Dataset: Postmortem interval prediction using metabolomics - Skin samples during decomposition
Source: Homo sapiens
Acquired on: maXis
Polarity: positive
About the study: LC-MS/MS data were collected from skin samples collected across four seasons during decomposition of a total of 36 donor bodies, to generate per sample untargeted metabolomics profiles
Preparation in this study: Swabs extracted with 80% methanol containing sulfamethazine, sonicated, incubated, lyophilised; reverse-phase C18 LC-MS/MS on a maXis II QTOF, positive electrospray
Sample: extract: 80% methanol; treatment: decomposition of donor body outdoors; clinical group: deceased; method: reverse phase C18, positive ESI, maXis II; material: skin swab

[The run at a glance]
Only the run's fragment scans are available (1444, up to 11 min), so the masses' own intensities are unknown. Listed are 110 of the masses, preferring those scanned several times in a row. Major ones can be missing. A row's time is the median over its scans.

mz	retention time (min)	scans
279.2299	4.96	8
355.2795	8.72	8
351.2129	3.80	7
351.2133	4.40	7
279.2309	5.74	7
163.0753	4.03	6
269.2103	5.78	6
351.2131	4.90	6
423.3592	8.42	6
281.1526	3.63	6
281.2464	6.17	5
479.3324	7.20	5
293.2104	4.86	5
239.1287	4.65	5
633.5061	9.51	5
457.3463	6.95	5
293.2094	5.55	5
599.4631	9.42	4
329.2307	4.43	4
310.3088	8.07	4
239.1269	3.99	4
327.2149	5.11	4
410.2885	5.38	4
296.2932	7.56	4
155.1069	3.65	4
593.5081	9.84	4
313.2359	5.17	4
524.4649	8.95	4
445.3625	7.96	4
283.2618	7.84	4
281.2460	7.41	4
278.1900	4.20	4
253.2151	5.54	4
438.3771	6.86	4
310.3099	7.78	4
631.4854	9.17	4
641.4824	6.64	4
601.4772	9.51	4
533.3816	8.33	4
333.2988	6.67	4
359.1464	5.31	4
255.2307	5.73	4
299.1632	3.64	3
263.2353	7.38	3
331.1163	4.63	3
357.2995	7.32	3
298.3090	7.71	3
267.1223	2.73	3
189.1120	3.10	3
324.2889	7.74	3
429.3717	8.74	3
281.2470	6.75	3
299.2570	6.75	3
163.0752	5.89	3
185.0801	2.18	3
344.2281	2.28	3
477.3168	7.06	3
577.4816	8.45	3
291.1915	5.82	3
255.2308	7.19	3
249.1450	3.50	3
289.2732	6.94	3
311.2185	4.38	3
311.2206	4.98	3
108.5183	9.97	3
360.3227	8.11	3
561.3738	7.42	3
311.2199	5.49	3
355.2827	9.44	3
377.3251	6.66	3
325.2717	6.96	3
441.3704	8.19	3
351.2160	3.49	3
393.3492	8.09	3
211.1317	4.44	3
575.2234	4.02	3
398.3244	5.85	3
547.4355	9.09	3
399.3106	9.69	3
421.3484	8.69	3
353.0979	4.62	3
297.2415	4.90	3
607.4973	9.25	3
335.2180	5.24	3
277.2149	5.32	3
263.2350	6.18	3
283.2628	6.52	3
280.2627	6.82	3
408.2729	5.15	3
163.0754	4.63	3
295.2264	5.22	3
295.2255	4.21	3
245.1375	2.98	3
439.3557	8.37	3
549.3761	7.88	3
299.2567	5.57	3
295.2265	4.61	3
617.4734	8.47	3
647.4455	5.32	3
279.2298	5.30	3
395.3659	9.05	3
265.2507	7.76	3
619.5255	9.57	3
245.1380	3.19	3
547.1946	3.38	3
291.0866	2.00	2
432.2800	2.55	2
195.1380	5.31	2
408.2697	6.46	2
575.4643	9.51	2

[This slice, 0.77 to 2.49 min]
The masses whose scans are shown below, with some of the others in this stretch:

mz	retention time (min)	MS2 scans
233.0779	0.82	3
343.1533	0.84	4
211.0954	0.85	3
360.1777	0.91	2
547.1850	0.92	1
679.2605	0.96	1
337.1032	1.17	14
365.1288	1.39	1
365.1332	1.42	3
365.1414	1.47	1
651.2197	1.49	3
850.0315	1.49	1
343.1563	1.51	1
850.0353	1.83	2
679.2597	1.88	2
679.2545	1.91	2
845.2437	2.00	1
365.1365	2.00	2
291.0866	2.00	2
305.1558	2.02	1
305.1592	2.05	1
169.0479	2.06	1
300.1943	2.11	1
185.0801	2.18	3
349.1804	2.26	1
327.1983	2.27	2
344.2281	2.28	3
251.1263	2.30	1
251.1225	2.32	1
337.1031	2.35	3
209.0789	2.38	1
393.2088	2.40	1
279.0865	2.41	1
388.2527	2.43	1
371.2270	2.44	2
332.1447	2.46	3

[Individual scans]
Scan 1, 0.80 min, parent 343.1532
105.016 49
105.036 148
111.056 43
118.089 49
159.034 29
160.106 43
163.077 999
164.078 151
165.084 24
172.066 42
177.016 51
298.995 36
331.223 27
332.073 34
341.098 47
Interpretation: Likely Di(propylene glycol) dibenzoate, CC(COCC(C)OC(=O)c1ccccc1)OC(=O)c1ccccc1 (C20H22O5, [M+H]+). A better scan would help confirm this.
Peaks: m/z 163.077 C10H11O2+ loss of C10H12O3
Ranked candidates for C20H22O5 [M+H]+: 0.74 Di(propylene glycol) dibenzoate, CC(COCC(C)OC(=O)c1ccccc1)OC(=O)c1ccccc1; 0.06 3-(3-benzoyloxypropoxy)propyl benzoate, O=C(OCCCOCCCOC(=O)c1ccccc1)c1ccccc1; 0.05 2-(2-benzoyloxypropoxy)propyl benzoate, CC(COC(=O)c1ccccc1)OCC(C)OC(=O)c1ccccc1; 0.15 not listed

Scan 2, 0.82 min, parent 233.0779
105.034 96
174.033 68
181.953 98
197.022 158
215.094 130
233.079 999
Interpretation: Best ion formula, uncertain: C11H14NaO4+. Another ion of the same compound would help confirm this.

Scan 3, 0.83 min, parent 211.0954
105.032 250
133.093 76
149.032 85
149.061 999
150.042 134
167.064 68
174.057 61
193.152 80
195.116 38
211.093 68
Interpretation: Likely 2-(2-Hydroxyethoxy)ethyl benzoate, O=C(OCCOCCO)c1ccccc1 (C11H14O4, [M+H]+). A better scan would help confirm this.
Peaks: m/z 105.032 C7H5O+ benzoyl; m/z 149.061 C9H9O2+ loss of C2H6O2
Ranked candidates for C11H14O4 [M+H]+: 0.74 2-(2-Hydroxyethoxy)ethyl benzoate, O=C(OCCOCCO)c1ccccc1; 0.26 not listed

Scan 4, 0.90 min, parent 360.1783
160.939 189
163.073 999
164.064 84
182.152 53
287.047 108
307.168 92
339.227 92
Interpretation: The ion is C20H26NO5+. A better scan would help confirm this. Some main peaks are unassigned, so the spectrum may be mixed.

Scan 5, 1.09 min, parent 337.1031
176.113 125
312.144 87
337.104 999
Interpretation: Best ion formula, uncertain: C18H18NaO5+. A better scan would help confirm this.

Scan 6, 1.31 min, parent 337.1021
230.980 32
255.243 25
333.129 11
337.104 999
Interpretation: The ion is C18H18NaO5+. Another ion of the same compound would help confirm this.

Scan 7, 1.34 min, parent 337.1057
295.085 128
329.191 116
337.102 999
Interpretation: Best ion formula, uncertain: C18H18NaO5+. Another ion of the same compound would help confirm this.

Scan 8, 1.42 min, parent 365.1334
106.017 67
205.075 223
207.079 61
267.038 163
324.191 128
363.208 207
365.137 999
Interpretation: Best ion formula, uncertain: C20H22NaO5+. A better scan would help confirm this.

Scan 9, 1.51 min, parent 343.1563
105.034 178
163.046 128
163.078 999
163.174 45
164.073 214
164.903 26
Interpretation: Best ion formula, uncertain: C20H23O5+. A better scan would help confirm this. Some main peaks are unassigned, so the spectrum may be mixed.

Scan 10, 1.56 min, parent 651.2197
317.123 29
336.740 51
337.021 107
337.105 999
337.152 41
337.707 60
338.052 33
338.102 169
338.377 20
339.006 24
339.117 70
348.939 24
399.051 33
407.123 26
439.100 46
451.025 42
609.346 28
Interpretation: Best ion formula, uncertain: C36H36NaO10+.
Peaks: m/z 337.021 C14H9O10+; m/z 337.152 C14H25O9+

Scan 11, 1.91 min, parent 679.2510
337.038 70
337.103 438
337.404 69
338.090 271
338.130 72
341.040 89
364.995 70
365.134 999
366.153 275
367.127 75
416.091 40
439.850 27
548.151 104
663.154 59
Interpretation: Best ion formula, uncertain: C35H35N8O5S+. A better scan would help confirm this.
Ranked candidates for C35H34N8O5S [M+H]+: 0.16 [C-]#[N+]C(=Cc1cc2c(s1)-c1ccc(N(C)CCOC(=O)NCc3ccc(COc4nc(N)nc5nc[nH]c45)cc3)cc1C2(C)C)C(=O)OC; 0.05 COC(=O)C(C#N)=Cc1cc2c(s1)-c1ccc(N(C)CCOC(=O)NCc3ccc(COc4nc(N)nc5nc[nH]c45)cc3)cc1C2(C)C; 0.79 not listed

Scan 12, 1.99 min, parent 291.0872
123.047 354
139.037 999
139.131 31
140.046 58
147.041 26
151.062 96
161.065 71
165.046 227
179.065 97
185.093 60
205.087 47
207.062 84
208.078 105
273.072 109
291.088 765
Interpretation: The ion is C15H15O6+. A better scan would help confirm this. Some main peaks are unassigned, so the spectrum may be mixed.

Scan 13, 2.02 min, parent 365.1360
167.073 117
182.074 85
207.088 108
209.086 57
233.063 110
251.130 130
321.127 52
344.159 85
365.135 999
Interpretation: The ion is C20H22NaO5+. Another ion of the same compound would help confirm this.

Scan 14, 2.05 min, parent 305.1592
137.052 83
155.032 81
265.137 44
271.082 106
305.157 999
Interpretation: Best ion formula, uncertain: C12H26NaO7+. Another ion of the same compound would help confirm this.

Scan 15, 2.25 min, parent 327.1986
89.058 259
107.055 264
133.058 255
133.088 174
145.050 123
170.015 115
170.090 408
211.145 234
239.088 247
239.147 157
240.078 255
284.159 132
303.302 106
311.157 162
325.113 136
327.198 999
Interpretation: Best ion formula, uncertain: C14H31O8+. A better scan would help confirm this. Some main peaks are unassigned, so the spectrum may be mixed.

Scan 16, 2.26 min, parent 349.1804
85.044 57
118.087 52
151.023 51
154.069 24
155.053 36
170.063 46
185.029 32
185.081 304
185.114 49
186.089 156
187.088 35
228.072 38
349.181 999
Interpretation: Best ion formula, uncertain: C14H30NaO8+. Another ion of the same compound would help confirm this.
Peaks: m/z 151.023 C4H7O6+; m/z 185.029 C4H9O8+ loss of C10H21Na; m/z 185.114 C8H18NaO3+ loss of C6H12O5; m/z 349.181 C14H30NaO8+ (precursor)

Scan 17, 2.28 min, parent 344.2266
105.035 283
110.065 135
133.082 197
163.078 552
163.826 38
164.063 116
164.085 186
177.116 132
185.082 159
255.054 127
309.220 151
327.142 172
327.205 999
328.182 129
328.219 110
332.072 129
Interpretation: The ion is C14H34NO8+. A better scan would help confirm this.

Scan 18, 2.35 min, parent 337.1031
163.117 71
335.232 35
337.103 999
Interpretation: Best ion formula, uncertain: C18H18NaO5+. Another ion of the same compound would help confirm this.

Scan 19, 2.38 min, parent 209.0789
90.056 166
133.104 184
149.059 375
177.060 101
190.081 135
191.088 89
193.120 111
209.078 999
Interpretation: Losses from the precursor: C2H4O2 to 149.059. Small ions: 90.056 C3H8NO2+.

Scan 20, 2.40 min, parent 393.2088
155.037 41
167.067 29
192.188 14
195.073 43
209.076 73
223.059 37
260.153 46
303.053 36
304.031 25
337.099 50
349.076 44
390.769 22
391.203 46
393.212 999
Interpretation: The ion is C16H34NaO9+. Another ion of the same compound would help confirm this.

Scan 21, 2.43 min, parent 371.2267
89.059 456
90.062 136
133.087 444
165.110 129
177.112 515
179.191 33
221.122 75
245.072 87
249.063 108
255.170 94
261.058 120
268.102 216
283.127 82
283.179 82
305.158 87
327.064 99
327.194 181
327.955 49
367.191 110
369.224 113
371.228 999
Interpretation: The ion is C16H35O9+. A better scan would help confirm this.
Peaks: m/z 89.059 C4H9O2+; m/z 133.087 C6H13O3+; m/z 165.110 C7H17O4+; m/z 177.112 C8H17O4+ loss of C8H18O5; m/z 305.158 C14H25O7+

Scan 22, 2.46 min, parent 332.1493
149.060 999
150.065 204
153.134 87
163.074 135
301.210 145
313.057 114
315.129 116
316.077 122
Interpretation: Best ion formula, uncertain: C18H22NO5+. A better scan would help confirm this.
Peaks: m/z 149.060 C9H9O2+ loss of C9H13NO3
Ranked candidates for C18H18O5 [M+NH4]+: 0.29 Diethylene glycol dibenzoate, O=C(OCCOCCOC(=O)c1ccccc1)c1ccccc1; 0.71 not listed

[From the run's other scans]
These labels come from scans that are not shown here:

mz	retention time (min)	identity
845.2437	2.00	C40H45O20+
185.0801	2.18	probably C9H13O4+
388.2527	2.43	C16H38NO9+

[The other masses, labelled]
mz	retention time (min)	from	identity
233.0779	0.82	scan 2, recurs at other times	tentatively C11H14NaO4+ (perhaps background, or a peak's tail)
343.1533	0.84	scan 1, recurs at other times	likely Di(propylene glycol) dibenzoate, C20H22O5 [M+H]+, usually a lab contaminant (perhaps background, or a peak's tail)
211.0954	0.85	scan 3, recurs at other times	likely 2-(2-Hydroxyethoxy)ethyl benzoate, C11H14O4 [M+H]+, usually a lab contaminant (perhaps background, or a peak's tail)
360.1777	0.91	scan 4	probably C20H26NO5+ (the spectrum may be mixed)
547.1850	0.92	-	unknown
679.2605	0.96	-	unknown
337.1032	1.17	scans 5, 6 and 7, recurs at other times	tentatively C18H18NaO5+ (perhaps background, or a peak's tail)
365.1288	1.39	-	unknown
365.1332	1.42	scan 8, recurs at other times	tentatively C20H22NaO5+ (perhaps background, or a peak's tail)
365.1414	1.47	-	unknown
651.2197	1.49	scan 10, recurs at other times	tentatively C36H36NaO10+ (perhaps background, or a peak's tail)
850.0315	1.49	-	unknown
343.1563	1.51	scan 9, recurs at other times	tentatively C20H23O5+ (the spectrum may be mixed) (perhaps background, or a peak's tail)
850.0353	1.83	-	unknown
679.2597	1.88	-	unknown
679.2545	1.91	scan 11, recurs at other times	tentatively C35H35N8O5S+ (perhaps background, or a peak's tail)
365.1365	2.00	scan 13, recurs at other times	probably C20H22NaO5+ (perhaps background, or a peak's tail)
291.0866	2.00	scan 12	probably C15H15O6+ (the spectrum may be mixed)
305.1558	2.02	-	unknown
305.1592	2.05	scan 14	tentatively C12H26NaO7+
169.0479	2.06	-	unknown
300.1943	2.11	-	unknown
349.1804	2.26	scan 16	tentatively C14H30NaO8+
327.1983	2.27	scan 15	tentatively C14H31O8+ (the spectrum may be mixed), in a PEG-type series, so probably a contaminant
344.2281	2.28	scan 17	probably C14H34NO8+
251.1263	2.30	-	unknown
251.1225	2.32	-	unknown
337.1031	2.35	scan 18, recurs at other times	tentatively C18H18NaO5+ (perhaps background, or a peak's tail)
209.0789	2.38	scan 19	unknown
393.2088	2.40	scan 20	probably C16H34NaO9+
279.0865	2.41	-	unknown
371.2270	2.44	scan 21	probably C16H35O9+, in a PEG-type series, so probably a contaminant
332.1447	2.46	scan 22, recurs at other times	tentatively C18H22NO5+ (perhaps background, or a peak's tail)